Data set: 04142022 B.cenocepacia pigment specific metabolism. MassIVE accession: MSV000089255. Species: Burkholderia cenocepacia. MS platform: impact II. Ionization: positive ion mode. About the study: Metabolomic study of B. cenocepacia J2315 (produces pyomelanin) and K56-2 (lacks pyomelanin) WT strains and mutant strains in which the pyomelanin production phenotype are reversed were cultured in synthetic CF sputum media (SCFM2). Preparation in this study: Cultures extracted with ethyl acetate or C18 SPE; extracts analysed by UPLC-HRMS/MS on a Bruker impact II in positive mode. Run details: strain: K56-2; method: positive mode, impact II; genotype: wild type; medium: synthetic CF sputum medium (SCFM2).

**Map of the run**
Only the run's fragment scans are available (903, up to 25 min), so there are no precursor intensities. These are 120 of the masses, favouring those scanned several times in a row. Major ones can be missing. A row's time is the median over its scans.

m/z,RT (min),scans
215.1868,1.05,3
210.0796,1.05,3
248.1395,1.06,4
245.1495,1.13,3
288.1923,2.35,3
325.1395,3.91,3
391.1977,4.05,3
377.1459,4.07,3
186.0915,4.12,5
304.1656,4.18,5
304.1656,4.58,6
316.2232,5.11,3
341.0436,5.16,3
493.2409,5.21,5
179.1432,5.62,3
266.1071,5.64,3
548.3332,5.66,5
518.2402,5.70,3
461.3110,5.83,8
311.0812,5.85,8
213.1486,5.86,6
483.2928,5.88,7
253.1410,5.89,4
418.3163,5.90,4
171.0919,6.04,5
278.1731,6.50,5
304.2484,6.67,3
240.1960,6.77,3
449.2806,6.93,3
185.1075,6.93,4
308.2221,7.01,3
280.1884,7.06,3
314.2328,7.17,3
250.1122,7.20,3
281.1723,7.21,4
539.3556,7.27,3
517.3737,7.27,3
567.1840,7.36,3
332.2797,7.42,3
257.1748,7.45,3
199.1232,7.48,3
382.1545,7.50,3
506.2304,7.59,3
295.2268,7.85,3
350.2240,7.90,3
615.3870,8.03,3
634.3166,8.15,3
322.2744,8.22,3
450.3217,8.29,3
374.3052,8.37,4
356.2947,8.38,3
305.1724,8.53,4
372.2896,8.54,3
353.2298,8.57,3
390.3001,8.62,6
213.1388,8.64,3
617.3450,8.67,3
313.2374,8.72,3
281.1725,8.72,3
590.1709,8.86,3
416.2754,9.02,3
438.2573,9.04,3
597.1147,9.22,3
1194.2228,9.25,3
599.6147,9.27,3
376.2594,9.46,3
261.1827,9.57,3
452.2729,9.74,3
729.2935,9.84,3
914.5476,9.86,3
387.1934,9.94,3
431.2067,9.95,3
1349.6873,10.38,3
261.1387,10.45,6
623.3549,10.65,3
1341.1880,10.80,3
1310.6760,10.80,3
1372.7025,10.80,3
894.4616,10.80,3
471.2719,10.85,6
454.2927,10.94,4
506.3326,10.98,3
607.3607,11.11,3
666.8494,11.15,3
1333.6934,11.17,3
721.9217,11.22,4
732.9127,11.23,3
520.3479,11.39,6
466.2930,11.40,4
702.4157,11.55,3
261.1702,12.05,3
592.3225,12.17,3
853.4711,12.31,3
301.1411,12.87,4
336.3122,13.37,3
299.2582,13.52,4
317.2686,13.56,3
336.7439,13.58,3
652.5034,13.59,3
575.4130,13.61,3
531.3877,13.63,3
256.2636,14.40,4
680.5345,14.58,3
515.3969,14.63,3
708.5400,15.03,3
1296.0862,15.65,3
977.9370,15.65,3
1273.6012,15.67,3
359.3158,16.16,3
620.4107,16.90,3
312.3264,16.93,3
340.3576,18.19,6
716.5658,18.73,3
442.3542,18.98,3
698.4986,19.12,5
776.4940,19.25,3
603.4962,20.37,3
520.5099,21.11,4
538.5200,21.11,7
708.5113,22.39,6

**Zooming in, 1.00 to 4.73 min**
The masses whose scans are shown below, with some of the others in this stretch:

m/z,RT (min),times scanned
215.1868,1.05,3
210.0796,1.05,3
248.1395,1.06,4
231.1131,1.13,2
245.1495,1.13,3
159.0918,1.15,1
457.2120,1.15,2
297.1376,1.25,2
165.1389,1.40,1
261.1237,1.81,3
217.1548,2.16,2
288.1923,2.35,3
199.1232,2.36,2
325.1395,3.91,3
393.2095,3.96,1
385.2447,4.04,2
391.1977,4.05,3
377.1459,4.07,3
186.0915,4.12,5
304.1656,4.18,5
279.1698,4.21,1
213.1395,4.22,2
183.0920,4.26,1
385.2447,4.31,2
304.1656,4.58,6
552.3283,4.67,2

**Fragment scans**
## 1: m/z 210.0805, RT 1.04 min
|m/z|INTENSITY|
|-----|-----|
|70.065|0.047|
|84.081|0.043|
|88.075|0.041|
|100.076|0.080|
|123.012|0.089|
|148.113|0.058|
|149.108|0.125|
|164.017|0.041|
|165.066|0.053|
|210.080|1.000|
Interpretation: The ion is C7H16NO4S+. Confidence 1.00.
Annotated peaks: m/z 70.065 C4H8N+ (loss of C3H8O4S); m/z 84.081 C5H10N+ (loss of C2H6O4S); m/z 88.075 C4H10NO+ (loss of C3H6O3S); m/z 100.076 C5H10NO+ (loss of C2H6O3S); m/z 123.012 C3H7O3S+ (loss of C4H9NO); m/z 210.080 C7H16NO4S+ precursor

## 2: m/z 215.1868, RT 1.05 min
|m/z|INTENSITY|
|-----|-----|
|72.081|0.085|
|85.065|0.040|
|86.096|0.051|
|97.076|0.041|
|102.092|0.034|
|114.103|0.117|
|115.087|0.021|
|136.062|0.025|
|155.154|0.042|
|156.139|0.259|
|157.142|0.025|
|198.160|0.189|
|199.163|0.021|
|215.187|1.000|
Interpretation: Likely formula C10H22N4O ([M+H]+, ion C10H23N4O+). Confidence 1.00.
Ranked candidates for C10H22N4O [M+H]+: 0.10 CC(C)CC(=O)NCCCCNC(=N)N (in silico); 0.03 N-[4-(diaminomethylideneamino)butyl]pentanamide, CCCCC(=O)NCCCCNC(=N)N (in silico); 0.87 something else
Annotated peaks: m/z 72.081 C4H10N+ (loss of C6H13N3O); m/z 85.065 C5H9O+ (loss of C5H14N4); m/z 86.096 C5H12N+ (loss of C5H11N3O); m/z 97.076 C5H9N2+ (loss of C5H14N2O); m/z 114.103 C5H12N3+ (loss of C5H11NO); m/z 115.087 C5H11N2O+ (loss of C5H12N2); m/z 155.154 C9H19N2+ (loss of CH4N2O); m/z 156.139 C9H18NO+ (loss of CH5N3); m/z 198.160 C10H20N3O+ (loss of NH3); m/z 215.187 C10H23N4O+ precursor

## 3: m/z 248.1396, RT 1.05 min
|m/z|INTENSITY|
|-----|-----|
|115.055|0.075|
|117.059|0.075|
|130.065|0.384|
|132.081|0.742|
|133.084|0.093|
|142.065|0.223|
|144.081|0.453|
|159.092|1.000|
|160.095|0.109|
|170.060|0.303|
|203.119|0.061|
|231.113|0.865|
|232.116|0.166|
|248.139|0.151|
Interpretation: Likely formula C13H17N3O2 ([M+H]+, ion C13H18N3O2+). Confidence 1.00. Class: Carboxylic acids and derivatives.
Ranked candidates for C13H17N3O2 [M+H]+: 0.22 2-amino-N-(2-hydroxyethyl)-3-(1H-indol-3-yl)propanamide, NC(Cc1c[nH]c2ccccc12)C(=O)NCCO (in silico); 0.78 something else
Annotated peaks: m/z 115.055 C9H7+ (loss of C4H11N3O2); m/z 130.065 C9H8N+ (loss of C4H10N2O2); m/z 132.081 C9H10N+ (loss of C4H8N2O2); m/z 142.065 C10H8N+ (loss of C3H10N2O2); m/z 144.081 C10H10N+ (loss of C3H8N2O2); m/z 159.092 C10H11N2+ (loss of C3H7NO2); m/z 170.060 C11H8NO+; m/z 231.113 C13H15N2O2+ (loss of NH3); m/z 248.139 C13H18N3O2+ precursor

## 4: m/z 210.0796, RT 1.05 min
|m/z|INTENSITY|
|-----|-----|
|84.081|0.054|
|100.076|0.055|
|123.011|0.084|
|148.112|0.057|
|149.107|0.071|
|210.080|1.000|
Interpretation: [M+H]+ of C7H15NO4S, probably 3[N-Morpholino]propane sulfonic acid, O=S(=O)(O)CCCN1CCOCC1. Confidence 0.71.
Ranked candidates for C7H15NO4S [M+H]+: 0.71 3[N-Morpholino]propane sulfonic acid, O=S(=O)(O)CCCN1CCOCC1; 0.29 something else
Annotated peaks: m/z 84.081 C5H10N+ (loss of C2H6O4S); m/z 100.076 C5H10NO+ methylene-morpholinium; m/z 123.011 C3H7O3S+ (loss of C4H9NO); m/z 210.080 C7H16NO4S+ precursor

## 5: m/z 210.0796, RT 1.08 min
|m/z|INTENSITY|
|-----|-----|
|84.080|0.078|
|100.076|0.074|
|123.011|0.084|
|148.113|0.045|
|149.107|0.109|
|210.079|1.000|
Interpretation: Ion formula probably C7H16NO4S+. Confidence 0.75.
Annotated peaks: m/z 84.080 C5H10N+ (loss of C2H6O4S); m/z 100.076 C5H10NO+ (loss of C2H6O3S); m/z 123.011 C3H7O3S+ (loss of C4H9NO); m/z 210.079 C7H16NO4S+ precursor

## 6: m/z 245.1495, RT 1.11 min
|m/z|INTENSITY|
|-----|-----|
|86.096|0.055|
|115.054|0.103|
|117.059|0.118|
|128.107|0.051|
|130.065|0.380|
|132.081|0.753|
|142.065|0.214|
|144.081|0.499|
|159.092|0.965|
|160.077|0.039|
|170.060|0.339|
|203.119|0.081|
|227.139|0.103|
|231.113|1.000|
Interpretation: Ion formula probably C11H21N2O4+. Another ion of the same compound would help confirm this. Confidence 0.70.
Annotated peaks: m/z 86.096 C5H12N+ (loss of C6H9NO4); m/z 115.054 C9H7+; m/z 128.107 C7H14NO+ (loss of C4H7NO3); m/z 130.065 C9H8N+; m/z 132.081 C9H10N+; m/z 142.065 C10H8N+; m/z 144.081 C10H10N+; m/z 159.092 C10H11N2+; m/z 227.139 C11H19N2O3+ (loss of H2O)

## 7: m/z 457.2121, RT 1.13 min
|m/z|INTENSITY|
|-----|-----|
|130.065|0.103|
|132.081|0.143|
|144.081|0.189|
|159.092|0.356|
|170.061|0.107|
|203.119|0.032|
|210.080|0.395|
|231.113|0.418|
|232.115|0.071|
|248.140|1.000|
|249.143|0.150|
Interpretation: Ion formula probably C20H33N4O6S+. Another ion of the same compound would help confirm this. Confidence 0.68.
Annotated peaks: m/z 130.065 C9H8N+; m/z 132.081 C9H10N+; m/z 144.081 C10H10N+; m/z 159.092 C10H11N2+; m/z 170.061 C11H8NO+; m/z 210.080 C7H16NO4S+; m/z 231.113 C13H15N2O2+; m/z 248.140 C13H18N3O2+

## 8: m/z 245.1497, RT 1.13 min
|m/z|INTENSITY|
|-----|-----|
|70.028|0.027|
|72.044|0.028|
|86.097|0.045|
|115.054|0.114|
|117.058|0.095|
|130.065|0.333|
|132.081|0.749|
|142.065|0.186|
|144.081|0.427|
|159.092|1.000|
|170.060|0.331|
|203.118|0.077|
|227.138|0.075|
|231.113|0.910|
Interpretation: Ion formula probably C11H21N2O4+. Another ion of the same compound would help confirm this. Confidence 0.84.
Annotated peaks: m/z 86.097 C5H12N+ (loss of C6H9NO4); m/z 115.054 C9H7+; m/z 130.065 C9H8N+; m/z 132.081 C9H10N+; m/z 142.065 C10H8N+; m/z 144.081 C10H10N+; m/z 159.092 C10H11N2+; m/z 227.138 C11H19N2O3+ (loss of H2O)

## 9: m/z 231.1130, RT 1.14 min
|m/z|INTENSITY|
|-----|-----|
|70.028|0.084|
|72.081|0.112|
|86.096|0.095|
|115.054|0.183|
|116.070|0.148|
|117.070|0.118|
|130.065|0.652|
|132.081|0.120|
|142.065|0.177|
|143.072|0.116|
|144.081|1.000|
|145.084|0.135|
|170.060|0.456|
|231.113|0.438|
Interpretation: Comes out with scan 3, and together they fit one molecule, C13H17N3O2, as [M+H]+ there and [M+H-NH3]+ here. So this ion is probably C13H15N2O2+.
Annotated peaks: m/z 70.028 C3H4NO+ (loss of C10H11NO); m/z 72.081 C4H10N+ (loss of C9H5NO2); m/z 115.054 C9H7+ (loss of C4H8N2O2); m/z 116.070 C5H10NO2+ (loss of C8H5N); m/z 117.070 C9H9+ (loss of C4H6N2O2); m/z 130.065 C9H8N+ (loss of C4H7NO2); m/z 132.081 C9H10N+ (loss of C4H5NO2); m/z 142.065 C10H8N+ (loss of C3H7NO2); m/z 143.072 C10H9N+•; m/z 144.081 C10H10N+ (loss of C3H5NO2); m/z 170.060 C11H8NO+ (loss of C2H7NO); m/z 231.113 C13H15N2O2+ precursor

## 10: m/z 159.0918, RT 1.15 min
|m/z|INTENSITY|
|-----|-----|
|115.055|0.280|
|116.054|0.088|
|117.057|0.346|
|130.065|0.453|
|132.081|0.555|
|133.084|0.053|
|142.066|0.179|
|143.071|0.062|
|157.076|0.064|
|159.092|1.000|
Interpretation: The ion is C10H11N2+. Confidence 1.00. Class: Indoles and derivatives.
Annotated peaks: m/z 115.055 C9H7+ (loss of CH4N2); m/z 117.057 C8H7N+•; m/z 130.065 C9H8N+ (loss of CH3N); m/z 132.081 C9H10N+ (loss of HCN); m/z 142.066 C10H8N+ (loss of NH3); m/z 159.092 C10H11N2+ precursor

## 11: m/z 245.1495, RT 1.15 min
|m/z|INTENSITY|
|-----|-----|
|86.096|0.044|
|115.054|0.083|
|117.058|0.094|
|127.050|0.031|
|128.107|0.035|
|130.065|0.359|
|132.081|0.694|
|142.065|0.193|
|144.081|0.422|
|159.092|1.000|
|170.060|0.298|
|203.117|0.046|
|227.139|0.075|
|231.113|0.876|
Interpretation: Ion formula probably C11H21N2O4+. Another ion of the same compound would help confirm this. Confidence 0.51.
Annotated peaks: m/z 86.096 C5H12N+ (loss of C6H9NO4); m/z 115.054 C9H7+; m/z 130.065 C9H8N+; m/z 132.081 C9H10N+; m/z 142.065 C10H8N+; m/z 144.081 C10H10N+; m/z 159.092 C10H11N2+; m/z 227.139 C11H19N2O3+ (loss of H2O)

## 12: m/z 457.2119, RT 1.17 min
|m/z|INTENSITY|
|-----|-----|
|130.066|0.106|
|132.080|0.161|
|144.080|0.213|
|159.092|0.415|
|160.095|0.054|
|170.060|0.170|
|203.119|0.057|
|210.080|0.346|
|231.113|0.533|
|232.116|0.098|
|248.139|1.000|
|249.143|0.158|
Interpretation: Ion formula probably C20H33N4O6S+. Another ion of the same compound would help confirm this. Confidence 0.81.
Annotated peaks: m/z 130.066 C9H8N+; m/z 132.080 C9H10N+; m/z 144.080 C10H10N+; m/z 159.092 C10H11N2+; m/z 203.119 C12H15N2O+; m/z 210.080 C7H16NO4S+; m/z 231.113 C13H15N2O2+; m/z 248.139 C13H18N3O2+

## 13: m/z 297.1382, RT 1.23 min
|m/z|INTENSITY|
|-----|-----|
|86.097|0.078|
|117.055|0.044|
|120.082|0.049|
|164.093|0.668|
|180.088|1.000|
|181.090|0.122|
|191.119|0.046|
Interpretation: Small ions: 86.097 C5H12N+. No formula scored well. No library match.

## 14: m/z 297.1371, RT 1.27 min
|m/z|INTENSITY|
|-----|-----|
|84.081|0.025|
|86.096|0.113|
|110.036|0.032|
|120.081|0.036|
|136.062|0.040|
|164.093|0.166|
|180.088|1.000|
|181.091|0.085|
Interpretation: Small ions: 86.096 C5H12N+. No formula scored well. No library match.

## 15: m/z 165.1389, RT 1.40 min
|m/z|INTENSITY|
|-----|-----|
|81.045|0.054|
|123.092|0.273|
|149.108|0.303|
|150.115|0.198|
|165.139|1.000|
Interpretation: Likely formula C10H16N2 ([M+H]+, ion C10H17N2+). Confidence 0.93.
Ranked candidates for C10H16N2 [M+H]+: 0.07 CC(C)c1cnc2n1CCCC2; 0.04 2,5-Diisopropyl-pyrazine, CC(C)c1cnc(C(C)C)cn1; 0.89 something else
Annotated peaks: m/z 81.045 C4H5N2+ (loss of C6H12); m/z 123.092 C7H11N2+ (loss of C3H6); m/z 149.108 C9H13N2+ (loss of CH4); m/z 150.115 C9H14N2+•; m/z 165.139 C10H17N2+ precursor

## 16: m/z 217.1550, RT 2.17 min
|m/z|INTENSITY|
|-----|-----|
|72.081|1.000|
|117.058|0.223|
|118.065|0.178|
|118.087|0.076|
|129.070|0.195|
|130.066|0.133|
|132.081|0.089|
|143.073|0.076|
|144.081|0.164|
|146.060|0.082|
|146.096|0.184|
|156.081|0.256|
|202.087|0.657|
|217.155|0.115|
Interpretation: Likely formula C10H20N2O3 ([M+H]+, ion C10H21N2O3+). Confidence 0.98.
Annotated peaks: m/z 72.081 C4H10N+ (loss of C6H11NO3); m/z 117.058 C8H7N+•; m/z 118.065 C8H8N+; m/z 118.087 C5H12NO2+ (loss of C5H9NO); m/z 132.081 C9H10N+; m/z 146.096 C10H12N+; m/z 217.155 C10H21N2O3+ precursor

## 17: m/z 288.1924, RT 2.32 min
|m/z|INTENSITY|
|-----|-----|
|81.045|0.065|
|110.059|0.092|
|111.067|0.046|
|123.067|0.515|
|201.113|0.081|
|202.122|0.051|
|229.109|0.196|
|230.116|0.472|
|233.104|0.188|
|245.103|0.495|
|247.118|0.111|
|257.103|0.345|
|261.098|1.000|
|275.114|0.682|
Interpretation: Ion formula probably C13H26N3O4+. Some main peaks are unassigned, so the spectrum may be mixed.

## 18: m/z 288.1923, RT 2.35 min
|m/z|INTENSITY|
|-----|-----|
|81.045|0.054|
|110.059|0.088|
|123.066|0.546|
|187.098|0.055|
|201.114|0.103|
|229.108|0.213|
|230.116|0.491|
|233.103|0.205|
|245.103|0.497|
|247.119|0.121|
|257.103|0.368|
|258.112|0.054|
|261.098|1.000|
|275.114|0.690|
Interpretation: Ion formula probably C13H26N3O4+. Some main peaks are unassigned, so the spectrum may be mixed.

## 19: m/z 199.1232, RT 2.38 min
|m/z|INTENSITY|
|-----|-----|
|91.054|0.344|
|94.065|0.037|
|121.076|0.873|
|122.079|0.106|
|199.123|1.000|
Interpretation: Likely formula C13H14N2 ([M+H]+, ion C13H15N2+). Confidence 1.00.
Annotated peaks: m/z 91.054 C7H7+ (loss of C6H8N2); m/z 94.065 C6H8N+ (loss of C7H7N); m/z 121.076 C7H9N2+ (loss of C6H6); m/z 199.123 C13H15N2+ precursor

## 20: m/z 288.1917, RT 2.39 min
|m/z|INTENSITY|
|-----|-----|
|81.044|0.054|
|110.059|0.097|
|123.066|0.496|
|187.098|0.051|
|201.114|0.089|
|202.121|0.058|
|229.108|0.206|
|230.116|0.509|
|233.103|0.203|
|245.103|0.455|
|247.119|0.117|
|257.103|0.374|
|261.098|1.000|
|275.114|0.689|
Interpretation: Ion formula probably C13H26N3O4+. Some main peaks are unassigned, so the spectrum may be mixed.

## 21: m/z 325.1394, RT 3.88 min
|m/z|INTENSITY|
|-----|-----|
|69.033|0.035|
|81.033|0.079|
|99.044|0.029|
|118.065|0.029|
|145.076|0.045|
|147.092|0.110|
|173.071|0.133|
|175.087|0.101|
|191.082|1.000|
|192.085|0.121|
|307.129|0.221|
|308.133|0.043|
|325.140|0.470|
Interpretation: [M+H]+ of C15H20N2O6, probably Quinoxalinedione + 2Methyl +, Cc1cc2[nH]c(=O)c(=O)n(CC(O)C(O)C(O)CO)c2cc1C. Confidence 0.78.
Ranked candidates for C15H20N2O6 [M+H]+: 0.78 Quinoxalinedione + 2Methyl +, Cc1cc2[nH]c(=O)c(=O)n(CC(O)C(O)C(O)CO)c2cc1C; 0.05 Cc1cc2[nH]c(=O)c(=O)[nH]c2c(CC(O)C(O)C(O)CO)c1C; 0.17 something else
Annotated peaks: m/z 81.033 C5H5O+; m/z 145.076 C9H9N2+ (loss of C6H12O6); m/z 147.092 C9H11N2+ (loss of C6H10O6); m/z 173.071 C10H9N2O+ (loss of C5H12O5); m/z 175.087 C10H11N2O+ (loss of C5H10O5); m/z 191.082 C10H11N2O2+ (loss of C5H10O4); m/z 307.129 C15H19N2O5+ (loss of H2O); m/z 325.140 C15H21N2O6+ precursor

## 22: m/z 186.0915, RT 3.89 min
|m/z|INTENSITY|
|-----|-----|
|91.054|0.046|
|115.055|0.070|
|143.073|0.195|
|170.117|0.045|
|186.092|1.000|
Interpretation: Likely formula C12H11NO ([M+H]+, ion C12H12NO+). Confidence 0.72.
Annotated peaks: m/z 91.054 C7H7+ (loss of C5H5NO); m/z 115.055 C9H7+ (loss of C3H5NO); m/z 143.073 C10H9N+•; m/z 186.092 C12H12NO+ precursor

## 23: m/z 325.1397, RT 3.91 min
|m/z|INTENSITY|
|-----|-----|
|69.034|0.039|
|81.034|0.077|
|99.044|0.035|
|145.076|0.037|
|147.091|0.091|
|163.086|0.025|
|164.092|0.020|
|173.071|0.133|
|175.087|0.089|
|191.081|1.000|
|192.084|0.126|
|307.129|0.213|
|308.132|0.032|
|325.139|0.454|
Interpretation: [M+H]+ of C15H20N2O6, probably Quinoxalinedione + 2Methyl +, Cc1cc2[nH]c(=O)c(=O)n(CC(O)C(O)C(O)CO)c2cc1C. Confidence 0.78.
Ranked candidates for C15H20N2O6 [M+H]+: 0.78 Quinoxalinedione + 2Methyl +, Cc1cc2[nH]c(=O)c(=O)n(CC(O)C(O)C(O)CO)c2cc1C; 0.05 Cc1cc2[nH]c(=O)c(=O)[nH]c2c(CC(O)C(O)C(O)CO)c1C; 0.17 something else
Annotated peaks: m/z 81.034 C5H5O+; m/z 147.091 C9H11N2+ (loss of C6H10O6); m/z 173.071 C10H9N2O+ (loss of C5H12O5); m/z 175.087 C10H11N2O+ (loss of C5H10O5); m/z 191.081 C10H11N2O2+ (loss of C5H10O4); m/z 307.129 C15H19N2O5+ (loss of H2O); m/z 325.139 C15H21N2O6+ precursor

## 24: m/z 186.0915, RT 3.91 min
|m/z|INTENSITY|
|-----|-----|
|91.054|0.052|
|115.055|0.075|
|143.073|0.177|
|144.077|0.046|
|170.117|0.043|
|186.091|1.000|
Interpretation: Likely formula C12H11NO ([M+H]+, ion C12H12NO+). Confidence 0.71.
Annotated peaks: m/z 91.054 C7H7+ (loss of C5H5NO); m/z 115.055 C9H7+ (loss of C3H5NO); m/z 143.073 C10H9N+•; m/z 186.091 C12H12NO+ precursor

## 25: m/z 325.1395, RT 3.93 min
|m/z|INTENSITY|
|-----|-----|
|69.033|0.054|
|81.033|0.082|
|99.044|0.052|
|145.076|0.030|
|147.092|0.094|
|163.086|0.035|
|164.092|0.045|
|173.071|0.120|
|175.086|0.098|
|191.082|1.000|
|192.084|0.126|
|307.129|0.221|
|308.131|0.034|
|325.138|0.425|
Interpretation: [M+H]+ of C15H20N2O6, probably Quinoxalinedione + 2Methyl +, Cc1cc2[nH]c(=O)c(=O)n(CC(O)C(O)C(O)CO)c2cc1C. Confidence 0.78.
Ranked candidates for C15H20N2O6 [M+H]+: 0.78 Quinoxalinedione + 2Methyl +, Cc1cc2[nH]c(=O)c(=O)n(CC(O)C(O)C(O)CO)c2cc1C; 0.05 Cc1cc2[nH]c(=O)c(=O)[nH]c2c(CC(O)C(O)C(O)CO)c1C; 0.17 something else
Annotated peaks: m/z 69.033 C4H5O+; m/z 81.033 C5H5O+; m/z 99.044 C5H7O2+; m/z 147.092 C9H11N2+ (loss of C6H10O6); m/z 164.092 C6H14NO4+ (loss of C9H7NO2); m/z 173.071 C10H9N2O+ (loss of C5H12O5); m/z 175.086 C10H11N2O+ (loss of C5H10O5); m/z 191.082 C10H11N2O2+ (loss of C5H10O4); m/z 307.129 C15H19N2O5+ (loss of H2O); m/z 325.138 C15H21N2O6+ precursor

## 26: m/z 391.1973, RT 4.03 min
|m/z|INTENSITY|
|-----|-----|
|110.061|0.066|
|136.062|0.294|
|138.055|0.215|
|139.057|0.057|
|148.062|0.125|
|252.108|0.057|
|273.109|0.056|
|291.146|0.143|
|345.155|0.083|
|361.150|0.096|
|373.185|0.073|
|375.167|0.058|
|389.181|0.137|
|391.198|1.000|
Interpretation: The ion is C19H27N4O5+. A better scan would help confirm this.

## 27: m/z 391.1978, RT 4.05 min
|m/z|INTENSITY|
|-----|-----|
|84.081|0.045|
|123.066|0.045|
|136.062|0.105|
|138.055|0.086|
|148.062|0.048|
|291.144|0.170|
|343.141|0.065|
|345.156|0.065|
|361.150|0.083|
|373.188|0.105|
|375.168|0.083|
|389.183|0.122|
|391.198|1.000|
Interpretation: Likely formula C19H26N4O5 ([M+H]+, ion C19H27N4O5+). Confidence 0.85.
Ranked candidates for C19H26N4O5 [M+H]+: 0.06 COc1cc2c(N(C)C)nc(N3CCC(C(=O)O)CC3)nc2c(OC)c1OC; 0.04 COc1cc(Cc2cnc(NCCCCC(=O)O)nc2N)cc(OC)c1OC (in silico); 0.03 COc1cc(Cc2cnc(N)nc2N)cc(OCCCCCC(=O)O)c1OC; 0.87 something else
Annotated peaks: m/z 84.081 C5H10N+; m/z 123.066 C5H7N4+; m/z 136.062 C7H8N2O+•; m/z 138.055 C7H8NO2+; m/z 343.141 C17H19N4O4+; m/z 345.156 C17H21N4O4+ (loss of C2H6O); m/z 361.150 C17H21N4O5+ (loss of C2H6); m/z 373.188 C19H25N4O4+ (loss of H2O); m/z 375.168 C18H23N4O5+ (loss of CH4); m/z 391.198 C19H27N4O5+ precursor

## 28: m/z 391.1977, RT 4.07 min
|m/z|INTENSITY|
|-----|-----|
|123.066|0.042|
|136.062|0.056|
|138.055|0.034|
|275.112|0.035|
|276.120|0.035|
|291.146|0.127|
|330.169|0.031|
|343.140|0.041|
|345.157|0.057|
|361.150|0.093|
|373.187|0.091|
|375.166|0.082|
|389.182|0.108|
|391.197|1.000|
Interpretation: Likely formula C19H26N4O5 ([M+H]+, ion C19H27N4O5+). Confidence 0.85.
Ranked candidates for C19H26N4O5 [M+H]+: 0.06 COc1cc2c(N(C)C)nc(N3CCC(C(=O)O)CC3)nc2c(OC)c1OC; 0.04 COc1cc(Cc2cnc(NCCCCC(=O)O)nc2N)cc(OC)c1OC (in silico); 0.03 COc1cc(Cc2cnc(N)nc2N)cc(OCCCCCC(=O)O)c1OC; 0.87 something else
Annotated peaks: m/z 138.055 C7H8NO2+; m/z 291.146 C14H19N4O3+ (loss of C5H8O2); m/z 330.169 C17H22N4O3+•; m/z 343.140 C17H19N4O4+; m/z 345.157 C17H21N4O4+ (loss of C2H6O); m/z 361.150 C17H21N4O5+ (loss of C2H6); m/z 373.187 C19H25N4O4+ (loss of H2O); m/z 375.166 C18H23N4O5+ (loss of CH4); m/z 391.197 C19H27N4O5+ precursor

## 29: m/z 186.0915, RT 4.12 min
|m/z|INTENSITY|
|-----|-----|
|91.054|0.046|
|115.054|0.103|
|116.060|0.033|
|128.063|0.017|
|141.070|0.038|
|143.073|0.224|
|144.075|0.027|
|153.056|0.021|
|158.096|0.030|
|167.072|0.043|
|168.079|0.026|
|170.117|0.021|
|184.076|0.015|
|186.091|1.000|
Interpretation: Likely formula C12H11NO ([M+H]+, ion C12H12NO+). Confidence 0.97.
Annotated peaks: m/z 91.054 C7H7+ (loss of C5H5NO); m/z 115.054 C9H7+ (loss of C3H5NO); m/z 141.070 C11H9+ (loss of CH3NO); m/z 143.073 C10H9N+•; m/z 158.096 C11H12N+ (loss of CO); m/z 167.072 C12H9N+•; m/z 186.091 C12H12NO+ precursor

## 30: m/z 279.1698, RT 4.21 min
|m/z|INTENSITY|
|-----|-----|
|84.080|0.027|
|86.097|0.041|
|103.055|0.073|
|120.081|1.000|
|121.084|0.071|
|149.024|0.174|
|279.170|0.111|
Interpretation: Likely formula C15H22N2O3 ([M+H]+, ion C15H23N2O3+). Confidence 0.99.
Annotated peaks: m/z 86.097 C5H12N+ (loss of C10H11NO3); m/z 103.055 C8H7+ (loss of C7H16N2O3); m/z 120.081 C8H10N+ (loss of C7H13NO3); m/z 149.024 C8H5O3+ (loss of C7H18N2); m/z 279.170 C15H23N2O3+ precursor

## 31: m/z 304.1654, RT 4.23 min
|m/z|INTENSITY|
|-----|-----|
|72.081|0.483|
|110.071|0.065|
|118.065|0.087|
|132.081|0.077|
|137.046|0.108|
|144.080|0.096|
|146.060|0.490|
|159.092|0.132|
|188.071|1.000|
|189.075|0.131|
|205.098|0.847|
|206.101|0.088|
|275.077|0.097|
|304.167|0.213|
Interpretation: [M+H]+ of C16H21N3O3. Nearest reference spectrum Val-trp, C(=O)(O)C(Cc1c[nH]c2ccccc12)NC(=O)C(N)C(C)C; the fit is partial, so an isomer is as likely.
Annotated peaks: m/z 72.081 C4H10N+; m/z 110.071 C5H8N3+ (loss of C11H14O3); m/z 132.081 C9H10N+ (loss of C7H12N2O3); m/z 144.080 C10H10N+ (loss of C6H12N2O3); m/z 146.060 C9H8NO+ (loss of C7H14N2O2); m/z 159.092 C10H11N2+ (loss of C6H11NO3); m/z 188.071 C11H10NO2+ (loss of C5H12N2O); m/z 205.098 C11H13N2O2+ (loss of C5H9NO); m/z 304.167 C16H22N3O3+ precursor

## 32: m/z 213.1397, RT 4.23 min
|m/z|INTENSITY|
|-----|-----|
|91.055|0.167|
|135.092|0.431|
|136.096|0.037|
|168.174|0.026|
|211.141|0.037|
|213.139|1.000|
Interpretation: Likely formula C14H16N2 ([M+H]+, ion C14H17N2+). Confidence 0.95.
Annotated peaks: m/z 91.055 C7H7+ (loss of C7H10N2); m/z 135.092 C8H11N2+ (loss of C6H6); m/z 213.139 C14H17N2+ precursor

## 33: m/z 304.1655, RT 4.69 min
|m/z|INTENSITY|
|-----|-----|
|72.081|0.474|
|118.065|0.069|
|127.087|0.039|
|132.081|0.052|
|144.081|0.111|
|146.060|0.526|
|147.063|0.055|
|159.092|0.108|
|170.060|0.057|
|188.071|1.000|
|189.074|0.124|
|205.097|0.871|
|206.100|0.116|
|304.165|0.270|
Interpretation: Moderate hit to Val-trp, CC(C)C(N)C(=O)NC(Cc1c[nH]c2ccccc12)C(=O)O; C16H21N3O3 as [M+H]+. The formula is firmer than the structure.
Annotated peaks: m/z 72.081 C4H10N+; m/z 127.087 C6H11N2O+ (loss of C10H11NO2); m/z 132.081 C9H10N+ (loss of C7H12N2O3); m/z 144.081 C10H10N+ (loss of C6H12N2O3); m/z 146.060 C9H8NO+ (loss of C7H14N2O2); m/z 159.092 C10H11N2+ (loss of C6H11NO3); m/z 170.060 C11H8NO+ (loss of C5H14N2O2); m/z 188.071 C11H10NO2+ (loss of C5H12N2O); m/z 205.097 C11H13N2O2+ (loss of C5H9NO); m/z 304.165 C16H22N3O3+ precursor

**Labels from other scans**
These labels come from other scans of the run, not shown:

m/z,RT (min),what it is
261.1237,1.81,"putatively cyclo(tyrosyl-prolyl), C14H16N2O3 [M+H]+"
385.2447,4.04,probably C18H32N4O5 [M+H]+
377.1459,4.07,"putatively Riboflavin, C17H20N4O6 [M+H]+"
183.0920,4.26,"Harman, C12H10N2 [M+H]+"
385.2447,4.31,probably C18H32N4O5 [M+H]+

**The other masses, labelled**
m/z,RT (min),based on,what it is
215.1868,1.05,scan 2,probably C10H22N4O [M+H]+
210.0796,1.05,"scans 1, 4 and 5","likely 3[N-Morpholino]propane sulfonic acid, C7H15NO4S [M+H]+, usually a lab contaminant"
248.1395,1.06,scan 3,probably C13H17N3O2 [M+H]+
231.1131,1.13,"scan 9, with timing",probably [M+H-NH3]+ of the molecule that gives 248.1395 (C13H17N3O2)
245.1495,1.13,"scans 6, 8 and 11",tentatively C11H21N2O4+
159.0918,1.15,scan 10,C10H11N2+
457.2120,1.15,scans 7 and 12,tentatively C20H33N4O6S+
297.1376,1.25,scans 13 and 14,unknown
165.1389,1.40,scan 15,probably C10H16N2 [M+H]+
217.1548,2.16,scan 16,probably C10H20N2O3 [M+H]+
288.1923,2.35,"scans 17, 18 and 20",tentatively C13H26N3O4+ (the spectrum may be mixed)
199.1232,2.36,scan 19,probably C13H14N2 [M+H]+
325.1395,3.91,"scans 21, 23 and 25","likely Quinoxalinedione + 2Methyl +, C15H20N2O6 [M+H]+"
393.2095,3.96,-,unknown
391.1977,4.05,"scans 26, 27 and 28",probably C19H26N4O5 [M+H]+
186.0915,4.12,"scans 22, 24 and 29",probably C12H11NO [M+H]+
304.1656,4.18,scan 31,"tentatively Val-trp or an isomer, C16H21N3O3 [M+H]+"
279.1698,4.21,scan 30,probably C15H22N2O3 [M+H]+
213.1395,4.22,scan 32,probably C14H16N2 [M+H]+
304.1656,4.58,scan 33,"tentatively Val-trp or an isomer, C16H21N3O3 [M+H]+"
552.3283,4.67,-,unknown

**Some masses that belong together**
- At 1.06 min, 2 masses probably come from one molecule, C13H17N3O2: 248.1395 [M+H]+ and 231.1131 [M+H-NH3]+.